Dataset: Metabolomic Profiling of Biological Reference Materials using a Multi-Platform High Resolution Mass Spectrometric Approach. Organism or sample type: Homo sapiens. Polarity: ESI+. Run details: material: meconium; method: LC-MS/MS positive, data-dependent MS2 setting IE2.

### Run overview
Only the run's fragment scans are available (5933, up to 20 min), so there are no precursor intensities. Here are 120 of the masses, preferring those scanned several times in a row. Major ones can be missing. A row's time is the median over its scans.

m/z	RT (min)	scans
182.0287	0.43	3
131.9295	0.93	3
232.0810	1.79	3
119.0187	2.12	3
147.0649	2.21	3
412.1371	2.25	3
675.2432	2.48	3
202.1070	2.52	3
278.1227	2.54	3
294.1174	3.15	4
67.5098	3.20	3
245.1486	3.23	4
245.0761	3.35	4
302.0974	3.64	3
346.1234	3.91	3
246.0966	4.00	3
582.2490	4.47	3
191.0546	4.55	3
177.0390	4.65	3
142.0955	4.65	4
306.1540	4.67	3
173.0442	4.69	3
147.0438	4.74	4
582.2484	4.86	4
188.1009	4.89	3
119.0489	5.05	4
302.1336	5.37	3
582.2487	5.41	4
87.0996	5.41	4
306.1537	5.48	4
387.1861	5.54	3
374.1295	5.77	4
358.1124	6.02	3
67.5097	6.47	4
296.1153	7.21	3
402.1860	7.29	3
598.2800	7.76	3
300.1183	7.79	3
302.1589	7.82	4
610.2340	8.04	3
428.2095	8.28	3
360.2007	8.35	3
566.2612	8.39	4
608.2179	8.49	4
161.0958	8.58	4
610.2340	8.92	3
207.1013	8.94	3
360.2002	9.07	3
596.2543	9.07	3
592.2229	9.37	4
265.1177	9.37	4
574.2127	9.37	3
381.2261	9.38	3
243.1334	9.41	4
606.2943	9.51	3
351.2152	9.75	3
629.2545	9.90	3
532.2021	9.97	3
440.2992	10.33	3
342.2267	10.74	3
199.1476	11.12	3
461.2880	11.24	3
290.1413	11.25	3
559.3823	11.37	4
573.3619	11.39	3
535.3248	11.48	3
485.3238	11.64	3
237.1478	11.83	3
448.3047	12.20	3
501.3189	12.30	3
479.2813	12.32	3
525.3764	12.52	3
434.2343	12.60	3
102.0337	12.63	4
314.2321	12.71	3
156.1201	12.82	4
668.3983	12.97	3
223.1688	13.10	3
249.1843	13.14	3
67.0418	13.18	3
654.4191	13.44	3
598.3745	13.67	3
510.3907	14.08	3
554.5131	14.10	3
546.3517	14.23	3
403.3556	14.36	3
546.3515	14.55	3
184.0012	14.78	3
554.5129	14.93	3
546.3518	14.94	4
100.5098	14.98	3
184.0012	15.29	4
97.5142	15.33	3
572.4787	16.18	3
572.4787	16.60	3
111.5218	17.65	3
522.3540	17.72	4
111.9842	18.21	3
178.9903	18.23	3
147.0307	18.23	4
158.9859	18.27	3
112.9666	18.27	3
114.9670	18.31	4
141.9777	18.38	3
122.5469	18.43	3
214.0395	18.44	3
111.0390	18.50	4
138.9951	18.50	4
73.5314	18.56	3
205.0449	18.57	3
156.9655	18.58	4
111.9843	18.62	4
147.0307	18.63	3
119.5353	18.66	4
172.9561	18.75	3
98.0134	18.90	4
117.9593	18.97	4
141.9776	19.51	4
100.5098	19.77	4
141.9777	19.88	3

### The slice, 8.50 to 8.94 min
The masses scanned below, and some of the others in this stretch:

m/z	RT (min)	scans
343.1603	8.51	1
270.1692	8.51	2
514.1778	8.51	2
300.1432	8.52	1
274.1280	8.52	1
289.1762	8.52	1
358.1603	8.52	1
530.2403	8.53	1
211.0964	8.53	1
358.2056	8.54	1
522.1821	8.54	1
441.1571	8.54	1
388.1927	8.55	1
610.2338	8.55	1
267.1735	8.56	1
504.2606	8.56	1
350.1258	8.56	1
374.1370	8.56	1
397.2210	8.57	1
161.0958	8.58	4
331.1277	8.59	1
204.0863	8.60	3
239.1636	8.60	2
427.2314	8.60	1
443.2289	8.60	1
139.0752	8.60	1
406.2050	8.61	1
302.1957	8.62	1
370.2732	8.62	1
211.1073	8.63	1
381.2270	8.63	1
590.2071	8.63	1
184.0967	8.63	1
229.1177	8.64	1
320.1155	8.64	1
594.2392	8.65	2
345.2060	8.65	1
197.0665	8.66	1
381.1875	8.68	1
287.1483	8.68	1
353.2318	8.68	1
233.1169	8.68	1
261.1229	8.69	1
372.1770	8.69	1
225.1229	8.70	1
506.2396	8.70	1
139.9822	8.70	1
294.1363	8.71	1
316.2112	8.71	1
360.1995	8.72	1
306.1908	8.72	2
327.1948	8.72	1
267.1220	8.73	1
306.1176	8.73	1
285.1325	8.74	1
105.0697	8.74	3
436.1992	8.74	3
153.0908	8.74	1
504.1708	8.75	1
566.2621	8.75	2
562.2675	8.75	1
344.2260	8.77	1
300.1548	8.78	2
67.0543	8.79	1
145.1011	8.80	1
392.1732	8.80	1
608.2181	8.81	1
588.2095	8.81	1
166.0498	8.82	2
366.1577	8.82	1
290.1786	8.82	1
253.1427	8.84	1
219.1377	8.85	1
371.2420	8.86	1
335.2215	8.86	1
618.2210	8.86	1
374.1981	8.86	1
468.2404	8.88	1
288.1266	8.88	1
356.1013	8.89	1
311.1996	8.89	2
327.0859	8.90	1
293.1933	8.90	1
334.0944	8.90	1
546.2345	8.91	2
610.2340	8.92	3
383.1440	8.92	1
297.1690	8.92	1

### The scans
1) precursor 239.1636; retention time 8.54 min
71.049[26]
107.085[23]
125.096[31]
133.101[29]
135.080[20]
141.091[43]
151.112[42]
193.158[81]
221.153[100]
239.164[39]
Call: C14H23O3+; most likely C14H22O3 as [M+H]+. No structure assigned. Estimated probability 0.84.
Fragment ions: 71.049 = C4H7O+ loss of C10H16O2; 107.085 = C8H11+ loss of C6H12O3; 125.096 = C8H13O+ loss of C6H10O2; 133.101 = C10H13+ loss of C4H10O3; 135.080 = C9H11O+ loss of C5H12O2; 141.091 = C8H13O2+ loss of C6H10O; 151.112 = C10H15O+ loss of C4H8O2; 193.158 = C13H21O+ loss of CH2O2; 221.153 = C14H21O2+ loss of H2O; 239.164 = C14H23O3+ (precursor)

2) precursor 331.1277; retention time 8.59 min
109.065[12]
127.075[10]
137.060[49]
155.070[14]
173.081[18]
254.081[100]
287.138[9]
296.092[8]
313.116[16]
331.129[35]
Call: Tentative composition C17H19N2O5+. Estimated probability 0.82.
Fragment ions: 109.065 = C7H9O+; 127.075 = C7H11O2+; 137.060 = C8H9O2+ loss of C9H10N2O3; 155.070 = C8H11O3+ loss of C9H8N2O2; 173.081 = C8H13O4+ loss of C9H6N2O; 254.081 = C15H12NO3+ loss of C2H7NO2; 287.138 = C16H19N2O3+ loss of CO2; 296.092 = C17H14NO4+ loss of H2O + NH3; 331.129 = C17H19N2O5+ (precursor)

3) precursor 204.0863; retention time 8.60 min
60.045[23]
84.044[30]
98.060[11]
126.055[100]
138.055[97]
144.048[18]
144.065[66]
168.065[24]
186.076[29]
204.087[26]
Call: Neutral formula C8H15NO6 ([M+H-H2O]+); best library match N-acetylglucosamine, SMILES CC(O)=NC1C(O)OC(CO)C(O)C1O. The isomer N-Acetyl-D-Mannosamine (CC(=O)NC(C=O)C(O)C(O)C(O)CO) fits about as well.
Fragment ions: 60.045 = C2H6NO+ loss of C6H8O4; 84.044 = C4H6NO+ loss of C4H8O4; 98.060 = C5H8NO+ loss of C3H6O4; 126.055 = C6H8NO2+ loss of C2H6O3; 138.055 = C7H8NO2+; 144.065 = C6H10NO3+ loss of C2H4O2; 168.065 = C8H10NO3+ loss of 2 H2O; 186.076 = C8H12NO4+ loss of H2O; 204.087 = C8H14NO5+ (precursor)

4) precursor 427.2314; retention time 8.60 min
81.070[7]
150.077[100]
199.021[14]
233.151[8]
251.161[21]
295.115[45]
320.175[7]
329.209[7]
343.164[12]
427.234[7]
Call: Tentative composition C22H35O8+. The call may need more than this one scan. Some main peaks are unassigned, so the spectrum may be mixed.

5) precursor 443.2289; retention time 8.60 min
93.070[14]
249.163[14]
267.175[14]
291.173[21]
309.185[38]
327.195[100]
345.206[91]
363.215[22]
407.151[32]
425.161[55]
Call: Low-mass fragments fit 93.070 C7H9+. No formula scored well. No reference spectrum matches.

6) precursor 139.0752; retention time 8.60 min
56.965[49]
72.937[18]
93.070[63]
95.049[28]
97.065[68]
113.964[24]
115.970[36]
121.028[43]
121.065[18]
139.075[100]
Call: The ion is C8H11O2+. Estimated probability 1.00.
Fragment ions: 93.070 = C7H9+ loss of CH2O2; 95.049 = C6H7O+ loss of C2H4O; 97.065 = C6H9O+ loss of C2H2O; 121.065 = C8H9O+ loss of H2O; 139.075 = C8H11O2+ (precursor)

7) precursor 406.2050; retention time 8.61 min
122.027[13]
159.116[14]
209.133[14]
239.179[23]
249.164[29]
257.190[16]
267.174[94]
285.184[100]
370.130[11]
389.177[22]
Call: C22H32NO4S+; most likely C22H31NO4S as [M+H]+. No structure assigned. Estimated probability 0.82.
Fragment ions: 122.027 = C3H8NO2S+; 159.116 = C12H15+; 209.133 = C16H17+ loss of C6H15NO4S; 239.179 = C18H23+ loss of C4H9NO4S; 249.164 = C19H21+; 257.190 = C18H25O+ loss of C4H7NO3S; 267.174 = C19H23O+ loss of C3H9NO3S; 285.184 = C19H25O2+ loss of C3H7NO2S; 389.177 = C22H29O4S+ loss of NH3

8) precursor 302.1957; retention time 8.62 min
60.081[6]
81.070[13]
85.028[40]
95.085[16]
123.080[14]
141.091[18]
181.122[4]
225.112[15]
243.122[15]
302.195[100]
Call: [M+H]+ of CAR 8:1;O, C15H27NO5 (rule-based lipid annotation).
Fragment ions: 60.081 = C3H10N+; 81.070 = C6H9+; 85.028 = C4H5O2+; 95.085 = C7H11+; 123.080 = C8H11O+ loss of C7H17NO4; 141.091 = C8H13O2+ loss of C7H15NO3; 181.122 = C11H17O2+ loss of C4H11NO3; 225.112 = C12H17O4+; 243.122 = C12H19O5+ loss of C3H9N; 302.195 = C15H28NO5+ (precursor)

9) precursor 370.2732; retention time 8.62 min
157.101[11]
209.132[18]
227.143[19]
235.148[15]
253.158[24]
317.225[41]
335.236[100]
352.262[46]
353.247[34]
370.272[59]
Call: The ion is C24H36NO2+. Estimated probability 1.00.
Fragment ions: 157.101 = C12H13+; 209.132 = C16H17+ loss of C8H19NO2; 227.143 = C16H19O+ loss of C8H17NO; 253.158 = C18H21O+ loss of C6H15NO; 317.225 = C24H29+ loss of 2 H2O + NH3; 335.236 = C24H31O+ loss of H2O + NH3; 352.262 = C24H34NO+ loss of H2O; 353.247 = C24H33O2+ loss of NH3; 370.272 = C24H36NO2+ (precursor)

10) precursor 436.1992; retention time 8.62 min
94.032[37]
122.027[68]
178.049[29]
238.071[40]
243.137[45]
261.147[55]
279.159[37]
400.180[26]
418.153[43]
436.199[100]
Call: Candidate ion formulas, none certain: C19H34NO8S+ 0.71. If C19H34NO8S+: assigned product ions: 400.180 C19H30NO6S+, 279.159 C16H23O4+, 261.147 C16H21O3+, 243.137 C16H19O2+, 238.071 C11H12NO5+, 178.049 C9H8NO3+. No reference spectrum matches.

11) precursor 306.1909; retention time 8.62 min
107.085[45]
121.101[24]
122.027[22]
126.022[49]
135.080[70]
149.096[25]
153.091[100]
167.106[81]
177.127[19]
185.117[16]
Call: Tentative composition C14H28NO6+. This ion alone may not settle the call. Estimated probability 0.71.
Fragment ions: 107.085 = C8H11+; 121.101 = C9H13+; 135.080 = C9H11O+; 149.096 = C10H13O+; 153.091 = C9H13O2+; 167.106 = C10H15O2+; 177.127 = C12H17O+; 185.117 = C10H17O3+ loss of C4H11NO3

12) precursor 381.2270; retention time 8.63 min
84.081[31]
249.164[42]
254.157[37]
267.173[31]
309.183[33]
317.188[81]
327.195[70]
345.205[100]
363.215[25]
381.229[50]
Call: Losses from the precursor: 3 H2O to 327.195. Low-mass fragments fit 84.081 C5H10N+. No formula scored well. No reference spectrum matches.

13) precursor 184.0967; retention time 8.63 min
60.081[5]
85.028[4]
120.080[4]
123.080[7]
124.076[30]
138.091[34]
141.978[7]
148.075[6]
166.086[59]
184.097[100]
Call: The ion is C9H14NO3+. Estimated probability 1.00.
Fragment ions: 60.081 = C3H10N+ loss of C6H4O3; 85.028 = C4H5O2+ loss of C5H9NO; 120.080 = C8H10N+ loss of CH2O2 + H2O; 123.080 = C8H11O+ loss of CH3NO2; 124.076 = C7H10NO+ loss of C2H4O2; 138.091 = C8H12NO+ loss of CH2O2; 148.075 = C9H10NO+ loss of 2 H2O; 166.086 = C9H12NO2+ loss of H2O; 184.097 = C9H14NO3+ (precursor)

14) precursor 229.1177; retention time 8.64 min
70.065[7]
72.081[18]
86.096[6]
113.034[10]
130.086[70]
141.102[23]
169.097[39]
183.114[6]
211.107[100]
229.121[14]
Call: C10H17N2O4+; most likely C10H16N2O4 as [M+H]+. No structure assigned. Estimated probability 0.94.
Fragment ions: 70.065 = C4H8N+ loss of C6H9NO4; 72.081 = C4H10N+ loss of C6H7NO4; 86.096 = C5H12N+ loss of C5H5NO4; 113.034 = C4H5N2O2+ loss of C6H12O2; 130.086 = C6H12NO2+ loss of C4H5NO2; 141.102 = C7H13N2O+ loss of C3H4O3; 169.097 = C8H13N2O2+ loss of C2H4O2; 211.107 = C10H15N2O3+ loss of H2O; 229.121 = C10H17N2O4+ (precursor)
Possible structures for C10H16N2O4 [M+H]+ (probability): 0.20 CC(C)CC1NC(=O)C(CC(=O)O)NC1=O; 0.04 2-(5-butan-2-yl-3,6-dioxopiperazin-2-yl)acetic acid, CCC(C)C1NC(=O)C(CC(=O)O)NC1=O (in silico); 0.76 none of these

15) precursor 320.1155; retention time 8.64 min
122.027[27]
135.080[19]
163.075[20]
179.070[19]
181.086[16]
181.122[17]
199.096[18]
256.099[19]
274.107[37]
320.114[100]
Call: Losses from the precursor: CH2O2 + H2O to 256.099. Low-mass fragments fit 135.080 C9H11O+. No formula scored well. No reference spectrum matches.

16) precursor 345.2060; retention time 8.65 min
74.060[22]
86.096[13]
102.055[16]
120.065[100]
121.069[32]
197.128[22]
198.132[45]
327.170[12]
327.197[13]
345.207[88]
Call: Low-mass fragments fit 120.065 C4H10NO3+, 102.055 C4H8NO2+, 86.096 C5H12N+, 74.060 C3H8NO+. No formula scored well. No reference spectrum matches.

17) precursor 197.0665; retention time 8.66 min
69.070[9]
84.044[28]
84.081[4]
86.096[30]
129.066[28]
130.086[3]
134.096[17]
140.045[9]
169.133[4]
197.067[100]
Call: C7H9N4O3+; most likely C7H8N4O3 as [M+H]+. No structure assigned. The call may need more than this one scan. Estimated probability 0.70.
Fragment ions: 69.070 = C5H9+ loss of C2N4O3; 84.044 = C4H6NO+ loss of C3H3N3O2; 129.066 = C5H9N2O2+ loss of C2N2O; 140.045 = C5H6N3O2+ loss of C2H3NO; 197.067 = C7H9N4O3+ (precursor)
Possible structures for C7H8N4O3 [M+H]+ (probability): 0.42 1,7-dimethyluric acid, Cn1c(=O)[nH]c2[nH]c(=O)n(C)c2c1=O; 0.03 1,9-dimethyluric acid, Cn1c(=O)[nH]c2c([nH]c(=O)n2C)c1=O; 0.55 none of these

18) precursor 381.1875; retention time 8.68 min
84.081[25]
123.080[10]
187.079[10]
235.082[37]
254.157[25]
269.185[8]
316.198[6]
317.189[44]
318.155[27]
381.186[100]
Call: Low-mass fragments fit 123.080 C8H11O+, 84.081 C5H10N+. No formula scored well. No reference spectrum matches.

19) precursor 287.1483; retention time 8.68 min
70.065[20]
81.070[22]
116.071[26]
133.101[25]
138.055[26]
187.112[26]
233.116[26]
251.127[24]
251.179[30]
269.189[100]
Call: Losses from the precursor: 2 H2O to 251.127, 3 H2O to 233.116. Low-mass fragments fit 138.055 C7H8NO2+, 133.101 C10H13+, 116.071 C5H10NO2+, 81.070 C6H9+, 70.065 C4H8N+. No formula scored well. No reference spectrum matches.

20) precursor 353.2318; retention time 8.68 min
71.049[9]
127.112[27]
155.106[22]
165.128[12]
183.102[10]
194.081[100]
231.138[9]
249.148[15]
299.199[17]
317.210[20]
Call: C20H33O5+; most likely C20H32O5 as [M+H]+. No structure assigned. Estimated probability 0.92.
Fragment ions: 71.049 = C4H7O+; 127.112 = C8H15O+; 155.106 = C9H15O2+ loss of C11H18O3; 165.128 = C11H17O+ loss of C9H16O4; 183.102 = C10H15O3+ loss of C10H18O2; 249.148 = C15H21O3+ loss of C5H12O2; 299.199 = C20H27O2+ loss of 3 H2O; 317.210 = C20H29O3+ loss of 2 H2O
Possible structures for C20H32O5 [M+H]+ (probability): 0.40 Thromboxane A2, CCCCCC(O)C=CC1OC2CC(O2)C1CC=CCCCC(=O)O; 0.60 none of these

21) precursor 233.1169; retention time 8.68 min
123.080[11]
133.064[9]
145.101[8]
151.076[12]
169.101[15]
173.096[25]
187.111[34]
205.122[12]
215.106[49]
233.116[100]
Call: The ion is C14H17O3+. Estimated probability 1.00.
Fragment ions: 123.080 = C8H11O+ loss of C6H6O2; 133.064 = C9H9O+ loss of C5H8O2; 145.101 = C11H13+ loss of C3H4O3; 151.076 = C9H11O2+ loss of C5H6O; 169.101 = C13H13+ loss of CH2O2 + H2O; 173.096 = C12H13O+ loss of C2H4O2; 187.111 = C13H15O+ loss of CH2O2; 205.122 = C13H17O2+ loss of CO; 215.106 = C14H15O2+ loss of H2O; 233.116 = C14H17O3+ (precursor)

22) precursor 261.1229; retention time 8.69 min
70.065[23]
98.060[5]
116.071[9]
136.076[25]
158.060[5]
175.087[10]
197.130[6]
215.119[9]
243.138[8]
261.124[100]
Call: Likely cyclo(tyrosyl-prolyl), O=C1NC(Cc2ccc(O)cc2)C(=O)N2CCCC12 or a close isomer (C14H16N2O3, [M+H]+). Estimated probability 0.78.
Fragment ions: 70.065 = C4H8N+ loss of C10H9NO3; 98.060 = C5H8NO+ loss of C9H9NO2; 116.071 = C5H10NO2+ loss of C9H7NO; 136.076 = C8H10NO+ loss of C6H7NO2; 158.060 = C10H8NO+ loss of C4H9NO2; 175.087 = C10H11N2O+ loss of C4H6O2; 261.124 = C14H17N2O3+ (precursor)

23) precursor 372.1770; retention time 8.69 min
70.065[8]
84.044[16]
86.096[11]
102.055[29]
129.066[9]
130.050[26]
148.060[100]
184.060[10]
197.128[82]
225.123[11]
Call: C16H26N3O7+; most likely C16H25N3O7 as [M+H]+. No structure assigned. Estimated probability 0.90. Class: Polypeptides.
Fragment ions: 70.065 = C4H8N+; 84.044 = C4H6NO+; 86.096 = C5H12N+; 102.055 = C4H8NO2+; 129.066 = C5H9N2O2+; 130.050 = C5H8NO3+; 148.060 = C5H10NO4+; 184.060 = C8H10NO4+ loss of C8H16N2O3; 197.128 = C10H17N2O2+ loss of C6H9NO5; 225.123 = C11H17N2O3+ loss of C5H9NO4
Possible structures (probability): 0.15 CC(C)CC(NC(=O)C1CCC(=O)N1)C(=O)NC(CCC(=O)O)C(=O)O as [M+H]+ (in silico); 0.10 Glu-Leu-Glu, CC(C)CC(NC(=O)C(N)CCC(=O)O)C(=O)NC(CCC(=O)O)C(=O)O as [M+H-H2O]+; 0.75 none of these

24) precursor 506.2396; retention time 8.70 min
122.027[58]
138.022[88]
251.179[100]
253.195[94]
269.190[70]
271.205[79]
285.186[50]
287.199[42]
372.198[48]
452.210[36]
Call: Losses from the precursor: 3 H2O to 452.210. No formula scored well. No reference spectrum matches.

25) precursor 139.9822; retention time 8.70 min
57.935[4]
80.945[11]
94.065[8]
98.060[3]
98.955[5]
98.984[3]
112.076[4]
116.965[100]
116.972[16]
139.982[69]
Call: Likely inorganic or metal-containing ion. A better scan would help confirm this. Estimated probability 0.78.

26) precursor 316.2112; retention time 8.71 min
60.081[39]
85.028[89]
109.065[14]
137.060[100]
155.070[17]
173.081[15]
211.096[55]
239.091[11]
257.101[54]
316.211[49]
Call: Fragments are those of a acylcarnitine. Mass fits CAR 9:1;O, C16H29NO5, as [M+H]+.
Fragment ions: 60.081 = C3H10N+; 85.028 = C4H5O2+; 109.065 = C7H9O+; 137.060 = C8H9O2+; 155.070 = C8H11O3+ loss of C8H19NO2; 173.081 = C8H13O4+ loss of C8H17NO; 316.211 = C16H30NO5+ (precursor)

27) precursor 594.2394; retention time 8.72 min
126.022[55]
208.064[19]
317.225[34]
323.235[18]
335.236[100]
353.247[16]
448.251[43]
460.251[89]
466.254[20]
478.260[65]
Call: C26H44NO10S2+; most likely C26H43NO10S2 as [M+H]+. No structure assigned. Estimated probability 0.77.
Fragment ions: 126.022 = C2H8NO3S+; 208.064 = C7H14NO4S+; 335.236 = C24H31O+; 353.247 = C24H33O2+; 448.251 = C25H38NO4S+

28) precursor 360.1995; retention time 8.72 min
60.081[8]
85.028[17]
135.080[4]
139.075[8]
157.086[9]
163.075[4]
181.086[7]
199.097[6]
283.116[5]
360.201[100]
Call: C17H30NO7+; most likely C17H29NO7 as [M+H]+. No structure assigned. A better scan would help confirm this. Estimated probability 0.71.
Fragment ions: 60.081 = C3H10N+; 85.028 = C4H5O2+; 135.080 = C9H11O+; 139.075 = C8H11O2+; 157.086 = C8H13O3+; 163.075 = C10H11O2+; 181.086 = C10H13O3+ loss of C7H17NO4; 199.097 = C10H15O4+ loss of C7H15NO3; 283.116 = C14H19O6+; 360.201 = C17H30NO7+ (precursor)

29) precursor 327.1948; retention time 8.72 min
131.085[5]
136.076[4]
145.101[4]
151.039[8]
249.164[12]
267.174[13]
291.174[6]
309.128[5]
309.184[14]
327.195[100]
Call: The ion is C21H27O3+. Estimated probability 0.98.
Fragment ions: 131.085 = C10H11+ loss of C11H16O3; 145.101 = C11H13+ loss of C10H14O3; 151.039 = C8H7O3+ loss of C13H20; 249.164 = C19H21+ loss of C2H6O3; 267.174 = C19H23O+ loss of C2H4O2; 291.174 = C21H23O+ loss of 2 H2O; 309.184 = C21H25O2+ loss of H2O; 327.195 = C21H27O3+ (precursor)
Possible structures for C21H26O3 [M+H]+ (probability): 0.06 CC(=O)C1=CCC2C3C=CC4=CC(=O)C(O)CC4(C)C3CCC12C; 0.04 CC(=O)C1=CCC2C3C=CC4=CC(=O)CC(O)C4(C)C3CCC12C; 0.90 none of these

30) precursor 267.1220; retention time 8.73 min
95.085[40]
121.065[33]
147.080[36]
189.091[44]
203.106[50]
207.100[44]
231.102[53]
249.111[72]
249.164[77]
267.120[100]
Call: The ion is C14H19O5+. Estimated probability 0.99.
Fragment ions: 95.085 = C7H11+ loss of C7H8O5; 121.065 = C8H9O+ loss of C6H10O4; 147.080 = C10H11O+ loss of C4H8O4; 189.091 = C12H13O2+ loss of C2H6O3; 203.106 = C13H15O2+ loss of CH2O2 + H2O; 231.102 = C14H15O3+ loss of 2 H2O; 249.111 = C14H17O4+ loss of H2O; 267.120 = C14H19O5+ (precursor)

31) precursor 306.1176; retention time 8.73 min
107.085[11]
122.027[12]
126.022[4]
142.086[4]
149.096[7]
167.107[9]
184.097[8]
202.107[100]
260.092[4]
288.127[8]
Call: Candidate ion formulas, none certain: C12H20NO8+ 0.63. If C12H20NO8+: assigned ions: 202.107 C9H16NO4+, 184.097 C9H14NO3+, 167.107 C10H15O2+, 149.096 C10H13O+, 107.085 C8H11+. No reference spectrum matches.

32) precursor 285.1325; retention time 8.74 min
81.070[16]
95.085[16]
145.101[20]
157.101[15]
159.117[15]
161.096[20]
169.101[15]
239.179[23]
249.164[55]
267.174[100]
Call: The ion is C14H21O6+. This ion alone may not settle the call. Estimated probability 0.97.
Fragment ions: 81.070 = C6H9+; 95.085 = C7H11+ loss of C7H10O6; 145.101 = C11H13+ loss of C3H8O6; 157.101 = C12H13+; 159.117 = C12H15+ loss of C2H6O6; 161.096 = C11H13O+ loss of C3H8O5; 169.101 = C13H13+

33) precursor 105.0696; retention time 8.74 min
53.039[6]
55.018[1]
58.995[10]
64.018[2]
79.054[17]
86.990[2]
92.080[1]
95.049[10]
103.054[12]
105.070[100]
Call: The ion is C8H9+.

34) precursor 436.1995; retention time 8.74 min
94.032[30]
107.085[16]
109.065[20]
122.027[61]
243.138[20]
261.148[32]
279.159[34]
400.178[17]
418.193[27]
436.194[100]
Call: Losses from the precursor: 2 H2O to 400.178. Candidate ion formulas, none certain: C19H34NO8S+ 0.84. If C19H34NO8S+: assigned product ions: 400.178 C19H30NO6S+, 279.159 C16H23O4+, 261.148 C16H21O3+, 243.138 C16H19O2+, 122.027 C3H8NO2S+, 109.065 C7H9O+, 107.085 C8H11+, 94.032 C2H8NOS+. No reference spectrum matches.

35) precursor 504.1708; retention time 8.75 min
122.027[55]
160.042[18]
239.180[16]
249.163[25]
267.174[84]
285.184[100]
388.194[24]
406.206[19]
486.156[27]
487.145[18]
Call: Losses from the precursor: NH3 to 487.145. Candidate ion formulas, none certain: C25H31ClN3O4S+ 0.14. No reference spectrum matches.

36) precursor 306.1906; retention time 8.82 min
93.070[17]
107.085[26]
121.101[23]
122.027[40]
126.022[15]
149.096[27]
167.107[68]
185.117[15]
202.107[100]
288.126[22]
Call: C14H28NO6+; most likely C14H27NO6 as [M+H]+. No structure assigned. A better scan would help confirm this. Estimated probability 0.86.
Fragment ions: 93.070 = C7H9+; 107.085 = C8H11+; 121.101 = C9H13+; 149.096 = C10H13O+; 167.107 = C10H15O2+; 185.117 = C10H17O3+ loss of C4H11NO3; 202.107 = C9H16NO4+ loss of C5H12O2

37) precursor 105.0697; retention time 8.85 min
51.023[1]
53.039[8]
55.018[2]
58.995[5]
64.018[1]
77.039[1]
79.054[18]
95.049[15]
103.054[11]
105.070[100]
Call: The ion is C8H9+.

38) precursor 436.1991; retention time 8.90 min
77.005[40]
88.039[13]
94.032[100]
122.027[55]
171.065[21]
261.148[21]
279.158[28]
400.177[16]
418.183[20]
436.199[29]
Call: Tentative composition C19H34NO8S+. Estimated probability 0.63.
Fragment ions: 77.005 = C2H5OS+; 88.039 = C3H6NO2+; 94.032 = C2H8NOS+; 122.027 = C3H8NO2S+; 171.065 = C8H11O4+; 261.148 = C16H21O3+; 279.158 = C16H23O4+; 436.199 = C19H34NO8S+ (precursor)

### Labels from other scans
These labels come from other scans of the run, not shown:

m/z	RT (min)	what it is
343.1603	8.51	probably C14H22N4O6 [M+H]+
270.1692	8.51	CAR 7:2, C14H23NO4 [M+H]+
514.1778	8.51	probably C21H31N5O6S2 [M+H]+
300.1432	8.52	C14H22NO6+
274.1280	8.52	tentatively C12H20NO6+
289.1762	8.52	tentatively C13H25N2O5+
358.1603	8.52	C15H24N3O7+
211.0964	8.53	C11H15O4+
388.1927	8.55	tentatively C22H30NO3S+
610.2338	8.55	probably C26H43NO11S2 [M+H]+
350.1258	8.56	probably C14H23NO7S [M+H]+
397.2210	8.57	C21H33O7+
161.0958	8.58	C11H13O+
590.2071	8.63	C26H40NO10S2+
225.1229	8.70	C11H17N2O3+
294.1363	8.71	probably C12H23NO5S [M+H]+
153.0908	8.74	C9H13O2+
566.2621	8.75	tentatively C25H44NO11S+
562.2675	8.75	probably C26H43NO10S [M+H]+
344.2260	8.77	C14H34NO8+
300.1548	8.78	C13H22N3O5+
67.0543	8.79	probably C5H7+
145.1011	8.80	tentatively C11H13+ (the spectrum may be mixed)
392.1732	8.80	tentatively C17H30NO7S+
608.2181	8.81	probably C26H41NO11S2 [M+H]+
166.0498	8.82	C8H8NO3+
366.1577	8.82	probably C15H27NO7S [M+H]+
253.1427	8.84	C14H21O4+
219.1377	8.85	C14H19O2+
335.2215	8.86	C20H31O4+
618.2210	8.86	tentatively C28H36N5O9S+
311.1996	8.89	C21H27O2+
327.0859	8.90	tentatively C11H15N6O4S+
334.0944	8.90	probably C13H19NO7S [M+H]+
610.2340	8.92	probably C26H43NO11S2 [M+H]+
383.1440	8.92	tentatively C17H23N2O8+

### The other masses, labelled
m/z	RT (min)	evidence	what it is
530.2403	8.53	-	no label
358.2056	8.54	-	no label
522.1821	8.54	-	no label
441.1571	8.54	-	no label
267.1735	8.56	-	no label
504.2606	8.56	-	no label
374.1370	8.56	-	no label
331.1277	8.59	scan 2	tentatively C17H19N2O5+
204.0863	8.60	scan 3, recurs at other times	putatively N-acetylglucosamine or an isomer, C8H15NO6 [M+H-H2O]+ (perhaps background, or a peak's tail)
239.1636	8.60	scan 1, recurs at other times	probably C14H22O3 [M+H]+ (perhaps background, or a peak's tail)
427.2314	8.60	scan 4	tentatively C22H35O8+ (the spectrum may be mixed)
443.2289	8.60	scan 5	no label
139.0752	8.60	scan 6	C8H11O2+
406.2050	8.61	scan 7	probably C22H31NO4S [M+H]+
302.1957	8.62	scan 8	CAR 8:1;O, C15H27NO5 [M+H]+
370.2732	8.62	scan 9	C24H36NO2+
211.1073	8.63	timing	probably [M+H-H2O]+ of the molecule that gives 229.1177 (C10H16N2O4)
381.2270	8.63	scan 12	no label
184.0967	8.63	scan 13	C9H14NO3+
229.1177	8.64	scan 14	probably C10H16N2O4 [M+H]+
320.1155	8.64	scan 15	no label
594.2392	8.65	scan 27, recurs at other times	probably C26H43NO10S2 [M+H]+ (perhaps background, or a peak's tail)
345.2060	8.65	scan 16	no label
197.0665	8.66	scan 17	probably C7H8N4O3 [M+H]+
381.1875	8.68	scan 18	no label
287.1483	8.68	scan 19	no label
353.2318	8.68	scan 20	probably C20H32O5 [M+H]+
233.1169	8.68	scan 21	C14H17O3+
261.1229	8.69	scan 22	likely cyclo(tyrosyl-prolyl) or an isomer, C14H16N2O3 [M+H]+
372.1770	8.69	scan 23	probably C16H25N3O7 [M+H]+
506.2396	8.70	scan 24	no label
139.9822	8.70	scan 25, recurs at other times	probably an inorganic or metal-containing ion (perhaps background, or a peak's tail)
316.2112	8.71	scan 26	CAR 9:1;O, C16H29NO5 [M+H]+
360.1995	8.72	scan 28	probably C17H29NO7 [M+H]+
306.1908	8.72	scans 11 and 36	probably C14H27NO6 [M+H]+
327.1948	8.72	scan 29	C21H27O3+
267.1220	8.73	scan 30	C14H19O5+
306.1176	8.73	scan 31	no label
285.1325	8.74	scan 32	probably C14H21O6+
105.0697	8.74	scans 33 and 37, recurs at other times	probably C8H9+ (perhaps background, or a peak's tail)
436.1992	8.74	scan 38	tentatively C19H34NO8S+
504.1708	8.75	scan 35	no label
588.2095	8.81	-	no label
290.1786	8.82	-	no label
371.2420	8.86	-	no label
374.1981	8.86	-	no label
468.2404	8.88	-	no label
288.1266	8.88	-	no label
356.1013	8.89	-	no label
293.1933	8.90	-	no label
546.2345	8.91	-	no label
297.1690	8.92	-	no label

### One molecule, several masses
- At 8.64 min, 2 masses probably come from one molecule, C10H16N2O4: 229.1177 [M+H]+ and 211.1073 [M+H-H2O]+.